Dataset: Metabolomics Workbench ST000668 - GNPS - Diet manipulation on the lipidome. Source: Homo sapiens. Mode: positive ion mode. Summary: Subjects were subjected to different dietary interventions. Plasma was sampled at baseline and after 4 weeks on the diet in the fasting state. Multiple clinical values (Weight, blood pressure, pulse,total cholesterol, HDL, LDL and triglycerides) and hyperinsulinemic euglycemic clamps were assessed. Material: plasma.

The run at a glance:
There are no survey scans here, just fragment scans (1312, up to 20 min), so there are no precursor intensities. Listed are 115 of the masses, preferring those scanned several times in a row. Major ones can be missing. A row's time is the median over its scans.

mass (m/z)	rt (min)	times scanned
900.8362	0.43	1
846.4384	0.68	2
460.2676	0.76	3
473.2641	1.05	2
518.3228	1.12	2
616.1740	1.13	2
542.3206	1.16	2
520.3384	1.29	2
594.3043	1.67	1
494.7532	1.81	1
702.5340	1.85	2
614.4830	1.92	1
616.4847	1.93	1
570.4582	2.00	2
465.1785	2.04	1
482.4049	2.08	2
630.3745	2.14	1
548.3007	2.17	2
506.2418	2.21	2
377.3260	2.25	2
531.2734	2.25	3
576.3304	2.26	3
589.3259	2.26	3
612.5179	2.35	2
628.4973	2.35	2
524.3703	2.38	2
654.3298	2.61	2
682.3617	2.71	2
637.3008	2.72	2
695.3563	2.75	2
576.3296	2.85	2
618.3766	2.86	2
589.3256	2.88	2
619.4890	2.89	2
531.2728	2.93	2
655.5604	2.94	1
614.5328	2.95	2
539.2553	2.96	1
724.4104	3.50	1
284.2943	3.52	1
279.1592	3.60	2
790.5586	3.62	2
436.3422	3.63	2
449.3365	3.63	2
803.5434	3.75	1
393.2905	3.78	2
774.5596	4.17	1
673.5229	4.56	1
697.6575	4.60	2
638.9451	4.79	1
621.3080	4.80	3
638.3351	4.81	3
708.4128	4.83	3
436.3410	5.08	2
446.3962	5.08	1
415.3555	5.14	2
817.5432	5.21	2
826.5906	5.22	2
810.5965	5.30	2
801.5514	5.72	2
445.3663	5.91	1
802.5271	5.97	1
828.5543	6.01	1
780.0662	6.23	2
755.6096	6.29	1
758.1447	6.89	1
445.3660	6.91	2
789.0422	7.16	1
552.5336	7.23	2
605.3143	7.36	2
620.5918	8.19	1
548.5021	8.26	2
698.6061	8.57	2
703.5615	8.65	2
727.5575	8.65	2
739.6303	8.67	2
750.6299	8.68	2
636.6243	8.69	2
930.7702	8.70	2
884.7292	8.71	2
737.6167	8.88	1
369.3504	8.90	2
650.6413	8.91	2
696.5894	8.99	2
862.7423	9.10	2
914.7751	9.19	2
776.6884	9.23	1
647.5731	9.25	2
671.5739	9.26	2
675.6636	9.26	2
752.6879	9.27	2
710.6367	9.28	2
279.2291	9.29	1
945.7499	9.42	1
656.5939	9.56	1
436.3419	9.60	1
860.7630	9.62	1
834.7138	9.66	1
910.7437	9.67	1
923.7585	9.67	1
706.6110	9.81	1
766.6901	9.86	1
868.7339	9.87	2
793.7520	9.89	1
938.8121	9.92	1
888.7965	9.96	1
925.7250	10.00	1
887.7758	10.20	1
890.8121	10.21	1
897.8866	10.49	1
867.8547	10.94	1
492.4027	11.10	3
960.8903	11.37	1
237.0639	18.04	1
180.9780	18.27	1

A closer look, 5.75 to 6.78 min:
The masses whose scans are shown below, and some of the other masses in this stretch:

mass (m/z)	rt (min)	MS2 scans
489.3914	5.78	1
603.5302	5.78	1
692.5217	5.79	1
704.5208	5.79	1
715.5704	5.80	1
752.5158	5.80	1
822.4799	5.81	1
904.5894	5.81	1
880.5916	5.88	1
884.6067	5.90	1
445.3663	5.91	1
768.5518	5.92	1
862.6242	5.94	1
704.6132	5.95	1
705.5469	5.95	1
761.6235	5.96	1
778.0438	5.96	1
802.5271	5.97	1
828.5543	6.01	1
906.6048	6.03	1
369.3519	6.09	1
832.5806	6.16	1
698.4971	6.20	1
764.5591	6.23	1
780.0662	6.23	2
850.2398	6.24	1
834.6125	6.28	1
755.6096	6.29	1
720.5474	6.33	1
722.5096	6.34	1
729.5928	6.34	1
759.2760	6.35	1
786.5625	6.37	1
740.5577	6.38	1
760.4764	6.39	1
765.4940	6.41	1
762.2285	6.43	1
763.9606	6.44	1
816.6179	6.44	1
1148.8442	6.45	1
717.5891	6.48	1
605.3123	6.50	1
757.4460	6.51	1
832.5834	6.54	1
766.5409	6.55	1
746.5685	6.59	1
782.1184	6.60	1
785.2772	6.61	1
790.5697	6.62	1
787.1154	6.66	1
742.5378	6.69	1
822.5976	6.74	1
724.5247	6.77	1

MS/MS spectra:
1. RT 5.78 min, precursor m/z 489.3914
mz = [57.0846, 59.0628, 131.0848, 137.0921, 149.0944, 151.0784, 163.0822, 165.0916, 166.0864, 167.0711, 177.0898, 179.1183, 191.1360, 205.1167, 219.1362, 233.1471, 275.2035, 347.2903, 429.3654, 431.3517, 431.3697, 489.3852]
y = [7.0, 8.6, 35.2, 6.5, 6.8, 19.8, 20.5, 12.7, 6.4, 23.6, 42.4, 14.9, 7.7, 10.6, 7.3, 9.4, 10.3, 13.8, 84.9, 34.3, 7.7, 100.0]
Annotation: Not annotated.

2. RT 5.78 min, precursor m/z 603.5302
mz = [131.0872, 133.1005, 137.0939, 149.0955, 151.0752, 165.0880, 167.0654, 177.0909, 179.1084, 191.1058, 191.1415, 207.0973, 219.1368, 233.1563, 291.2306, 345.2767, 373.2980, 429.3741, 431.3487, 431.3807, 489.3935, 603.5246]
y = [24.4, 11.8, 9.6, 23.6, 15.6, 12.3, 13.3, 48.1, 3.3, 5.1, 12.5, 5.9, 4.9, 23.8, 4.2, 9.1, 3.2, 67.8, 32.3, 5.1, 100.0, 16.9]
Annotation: Candidate ion formulas, none certain: C34H71N2O6+ 0.13.

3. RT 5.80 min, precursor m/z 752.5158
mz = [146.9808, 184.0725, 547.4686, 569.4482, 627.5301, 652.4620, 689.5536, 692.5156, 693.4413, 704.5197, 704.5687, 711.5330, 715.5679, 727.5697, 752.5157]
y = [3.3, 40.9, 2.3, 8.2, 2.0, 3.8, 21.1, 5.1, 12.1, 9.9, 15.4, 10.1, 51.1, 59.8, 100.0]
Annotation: Best ion formula, uncertain: C40H76NNaO8P+. This ion alone may not settle the call.

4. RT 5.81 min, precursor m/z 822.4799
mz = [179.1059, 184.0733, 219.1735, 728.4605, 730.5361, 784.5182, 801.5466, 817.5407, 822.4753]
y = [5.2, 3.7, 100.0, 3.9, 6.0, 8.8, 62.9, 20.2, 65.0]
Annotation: [M+K]+ of C48H69N3O6; best candidate, uncertain: Irganox 3114, CC(C)(C)c1cc(Cn2c(=O)n(Cc3cc(C(C)(C)C)c(O)c(C(C)(C)C)c3)c(=O)n(Cc3cc(C(C)(C)C)c(O)c(C(C)(C)C)c3)c2=O)cc(C(C)(C)C)c1O. This ion alone may not settle the call. Estimated probability 0.61.
Peak assignments:
m/z 179.1059 C11H15O2+
m/z 219.1735 C15H23O+
m/z 822.4753 precursor

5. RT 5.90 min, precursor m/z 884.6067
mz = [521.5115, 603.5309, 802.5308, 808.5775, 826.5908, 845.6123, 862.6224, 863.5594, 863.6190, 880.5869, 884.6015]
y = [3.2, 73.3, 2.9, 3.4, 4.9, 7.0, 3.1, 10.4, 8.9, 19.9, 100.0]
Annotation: A weak lead: Hex2Cer 34:1;O2, C46H87NO13, [M+Na]+. This ion alone may not settle the call. Estimated probability 0.61.

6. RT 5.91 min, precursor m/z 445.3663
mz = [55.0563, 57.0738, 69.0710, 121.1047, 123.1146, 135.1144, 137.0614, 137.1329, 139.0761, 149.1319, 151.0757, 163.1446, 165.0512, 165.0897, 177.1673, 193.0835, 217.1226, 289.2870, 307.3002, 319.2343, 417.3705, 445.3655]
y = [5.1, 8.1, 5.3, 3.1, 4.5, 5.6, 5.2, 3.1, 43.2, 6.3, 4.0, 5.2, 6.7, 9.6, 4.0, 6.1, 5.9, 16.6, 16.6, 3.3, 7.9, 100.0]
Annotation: Composition C29H49O3+; not identified further. A better scan would help confirm this. Estimated probability 0.97.
Peak assignments:
m/z 69.0710 C5H9+
m/z 137.1329 C10H17+
m/z 139.0761 C8H11O2+
m/z 149.1319 C11H17+
m/z 151.0757 C9H11O2+
m/z 217.1226 C14H17O2+
m/z 289.2870 C21H37+ (loss of C8H12O3)
m/z 307.3002 C21H39O+ (loss of C8H10O2)
m/z 417.3705 C28H49O2+ (loss of CO)
m/z 445.3655 precursor

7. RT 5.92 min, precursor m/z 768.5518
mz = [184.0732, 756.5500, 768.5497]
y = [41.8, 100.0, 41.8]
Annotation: Best ion formula, uncertain: C43H79NO8P+.
Peak assignments:
m/z 184.0732 C5H15NO4P+
m/z 768.5497 precursor

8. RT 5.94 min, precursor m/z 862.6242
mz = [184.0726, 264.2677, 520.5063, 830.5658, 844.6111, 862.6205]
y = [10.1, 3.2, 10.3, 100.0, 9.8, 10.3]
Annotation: Elutes with scan 5, and together they fit one molecule, C46H87NO13, as [M+Na]+ there and [M+H]+ here. That would make the ion C46H88NO13+.

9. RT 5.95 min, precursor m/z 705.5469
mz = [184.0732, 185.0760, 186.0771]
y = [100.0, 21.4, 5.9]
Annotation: Candidate ion formulas, none certain: C38H78N2O7P+ 0.13.

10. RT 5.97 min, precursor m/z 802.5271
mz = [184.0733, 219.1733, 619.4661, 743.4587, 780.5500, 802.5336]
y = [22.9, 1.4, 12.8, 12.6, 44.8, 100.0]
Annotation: Best ion formula, uncertain: C44H78NNaO8P+. This ion alone may not settle the call. Estimated probability 0.77.
Peak assignments:
m/z 743.4587 C41H69NaO8P+ (loss of C3H9N)
m/z 802.5336 precursor

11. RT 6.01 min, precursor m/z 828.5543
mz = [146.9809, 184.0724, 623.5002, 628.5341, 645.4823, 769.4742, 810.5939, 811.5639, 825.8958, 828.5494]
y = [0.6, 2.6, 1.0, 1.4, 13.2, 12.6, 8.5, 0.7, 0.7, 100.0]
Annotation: A weak lead: PC 38:6, C46H80NO8P, [M+Na]+. A better scan would help confirm this. Estimated probability 0.51.
Peak assignments:
m/z 146.9809 C2H5NaO4P+
m/z 769.4742 C43H71NaO8P+ (loss of C3H9N)
m/z 828.5494 precursor

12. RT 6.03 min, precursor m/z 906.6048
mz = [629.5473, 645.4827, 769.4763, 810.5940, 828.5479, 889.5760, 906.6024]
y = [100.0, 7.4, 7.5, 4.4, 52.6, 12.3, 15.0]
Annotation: Best ion formula, uncertain: C47H89NO13P+. Estimated probability 0.66.
Peak assignments:
m/z 629.5473 C41H73O4+
m/z 645.4827 C36H70O7P+
m/z 889.5760 C47H86O13P+ (loss of NH3)
m/z 906.6024 precursor

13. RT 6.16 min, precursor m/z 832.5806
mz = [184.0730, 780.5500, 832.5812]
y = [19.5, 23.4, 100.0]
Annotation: Ion C48H83NO8P+, likely [M+H]+ of C48H82NO8P; structure open. Estimated probability 0.81.
Peak assignments:
m/z 184.0730 C5H15NO4P+
m/z 780.5500 C44H79NO8P+ (loss of C4H4)
m/z 832.5812 precursor

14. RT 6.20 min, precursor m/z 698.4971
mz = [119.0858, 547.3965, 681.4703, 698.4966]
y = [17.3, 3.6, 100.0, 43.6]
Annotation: Best ion formula, uncertain: C42H68NO7+. Estimated probability 0.58.
Possible structures for C42H64O7 [M+NH4]+ (probability):
CCCCCCCCCCCCCCCCCC(=O)OCC(O)C1OC(c2ccc(C)c(C)c2)OC2COC(c3ccc(C)c(C)c3)OC21: 14%
other: 86%
Peak assignments:
m/z 119.0858 C9H11+
m/z 681.4703 C42H65O7+ (loss of NH3)
m/z 698.4966 precursor

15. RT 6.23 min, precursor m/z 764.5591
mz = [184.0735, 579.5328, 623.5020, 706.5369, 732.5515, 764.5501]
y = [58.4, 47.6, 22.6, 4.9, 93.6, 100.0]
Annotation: ether phosphatidylcholine; PC O-36:6; C44H78NO7P; [M+H]+. Only the total of carbons and double bonds is known.
Peak assignments:
m/z 184.0735 C5H15NO4P+
m/z 579.5328 C37H71O4+ (loss of C7H8NO3P)
m/z 764.5501 precursor

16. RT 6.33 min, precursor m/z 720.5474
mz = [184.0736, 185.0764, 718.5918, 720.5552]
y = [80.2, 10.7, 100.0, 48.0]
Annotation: phosphatidylcholine; PC 31:0; C39H78NO8P; [M+H]+.
Peak assignments:
m/z 184.0736 C5H15NO4P+
m/z 720.5552 precursor

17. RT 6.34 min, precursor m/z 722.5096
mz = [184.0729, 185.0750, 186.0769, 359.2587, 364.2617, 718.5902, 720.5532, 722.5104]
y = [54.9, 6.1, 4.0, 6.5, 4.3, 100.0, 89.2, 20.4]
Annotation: Composition C41H73NO7P+; not identified further. A better scan would help confirm this. Some main peaks are unassigned, so the spectrum may be mixed.

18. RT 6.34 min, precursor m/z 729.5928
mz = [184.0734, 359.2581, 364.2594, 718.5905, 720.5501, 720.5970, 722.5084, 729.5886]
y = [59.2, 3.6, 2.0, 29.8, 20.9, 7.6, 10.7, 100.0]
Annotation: Best ion formula, uncertain: C41H82N2O6P+. A better scan would help confirm this.

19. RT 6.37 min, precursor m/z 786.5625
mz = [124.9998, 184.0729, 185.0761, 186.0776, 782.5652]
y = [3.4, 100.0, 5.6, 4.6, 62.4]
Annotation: Ion C43H81NO9P+, likely [M+H]+ of C43H80NO9P; structure open. Estimated probability 0.92.
Peak assignments:
m/z 184.0729 C5H15NO4P+

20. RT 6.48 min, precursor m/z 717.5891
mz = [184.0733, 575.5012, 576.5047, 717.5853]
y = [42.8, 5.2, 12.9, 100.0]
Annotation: Lipid: SM 35:1;O2 (C40H81N2O6P, [M+H]+).
Peak assignments:
m/z 184.0733 C5H15NO4P+
m/z 717.5853 precursor

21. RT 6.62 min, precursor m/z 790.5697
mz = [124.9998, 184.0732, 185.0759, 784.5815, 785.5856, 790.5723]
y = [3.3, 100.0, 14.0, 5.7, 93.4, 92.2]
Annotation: [M+H]+ of PC O-38:7, C46H80NO7P (rule-based lipid annotation).
Peak assignments:
m/z 184.0732 C5H15NO4P+
m/z 790.5723 precursor

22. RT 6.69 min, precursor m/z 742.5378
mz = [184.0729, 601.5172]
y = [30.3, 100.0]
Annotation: Composition C41H77NO8P+; not identified further. Estimated probability 0.98.
Peak assignments:
m/z 184.0729 C5H15NO4P+
m/z 601.5172 C39H69O4+ (loss of C2H8NO4P)

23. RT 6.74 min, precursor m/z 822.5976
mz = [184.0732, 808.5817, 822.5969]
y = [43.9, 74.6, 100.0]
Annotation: Ion C47H85NO8P+, likely [M+H]+ of C47H84NO8P; structure open. Estimated probability 0.83.
Peak assignments:
m/z 184.0732 C5H15NO4P+
m/z 808.5817 C46H83NO8P+ (loss of CH2)
m/z 822.5969 precursor

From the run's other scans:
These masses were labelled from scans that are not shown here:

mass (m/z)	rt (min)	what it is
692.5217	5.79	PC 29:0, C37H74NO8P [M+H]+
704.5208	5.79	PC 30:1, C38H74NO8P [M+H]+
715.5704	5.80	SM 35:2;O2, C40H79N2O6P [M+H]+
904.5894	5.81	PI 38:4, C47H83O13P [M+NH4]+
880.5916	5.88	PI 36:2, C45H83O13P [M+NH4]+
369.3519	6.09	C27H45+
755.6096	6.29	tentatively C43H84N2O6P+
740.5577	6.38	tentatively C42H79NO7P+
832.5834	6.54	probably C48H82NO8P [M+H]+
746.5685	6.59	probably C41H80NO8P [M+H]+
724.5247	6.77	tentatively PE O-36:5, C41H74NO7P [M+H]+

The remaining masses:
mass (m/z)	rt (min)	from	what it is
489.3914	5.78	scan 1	unassigned
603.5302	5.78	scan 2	unassigned
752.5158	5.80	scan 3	tentatively C40H76NNaO8P+
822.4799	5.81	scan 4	tentatively Irganox 3114, C48H69N3O6 [M+K]+, usually a lab contaminant
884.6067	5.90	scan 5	tentatively Hex2Cer 34:1;O2, C46H87NO13 [M+Na]+
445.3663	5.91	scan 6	probably C29H49O3+
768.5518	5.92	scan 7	tentatively C43H79NO8P+
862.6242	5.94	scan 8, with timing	probably [M+H]+ of the molecule that gives 884.6067 (tentatively Hex2Cer 34:1;O2)
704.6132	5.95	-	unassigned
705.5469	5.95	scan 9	unassigned
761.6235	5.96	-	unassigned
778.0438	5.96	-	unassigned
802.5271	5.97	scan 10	tentatively C44H78NNaO8P+
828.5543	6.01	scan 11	tentatively PC 38:6, C46H80NO8P [M+Na]+
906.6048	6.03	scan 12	tentatively C47H89NO13P+
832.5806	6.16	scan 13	probably C48H82NO8P [M+H]+
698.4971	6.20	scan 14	tentatively C42H68NO7+
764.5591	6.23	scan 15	PC O-36:6, C44H78NO7P [M+H]+
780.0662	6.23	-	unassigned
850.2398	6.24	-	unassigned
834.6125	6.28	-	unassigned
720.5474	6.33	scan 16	PC 31:0, C39H78NO8P [M+H]+
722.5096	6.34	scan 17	probably C41H73NO7P+ (the spectrum may be mixed)
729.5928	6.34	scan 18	tentatively C41H82N2O6P+
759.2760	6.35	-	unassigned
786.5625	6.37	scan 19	probably C43H80NO9P [M+H]+
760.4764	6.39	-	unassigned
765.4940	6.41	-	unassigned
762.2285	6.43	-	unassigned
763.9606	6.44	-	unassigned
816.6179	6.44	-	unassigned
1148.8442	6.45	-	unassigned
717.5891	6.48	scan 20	SM 35:1;O2, C40H81N2O6P [M+H]+
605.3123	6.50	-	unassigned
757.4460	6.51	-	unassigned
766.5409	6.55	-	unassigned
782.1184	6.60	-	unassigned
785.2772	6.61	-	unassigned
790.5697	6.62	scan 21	PC O-38:7, C46H80NO7P [M+H]+
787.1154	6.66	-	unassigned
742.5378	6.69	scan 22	C41H77NO8P+
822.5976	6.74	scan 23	probably C47H84NO8P [M+H]+

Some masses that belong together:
- At 5.90 min, 2 masses probably come from one molecule, tentatively Hex2Cer 34:1;O2 (C46H87NO13): 884.6067 [M+Na]+ and 862.6242 [M+H]+.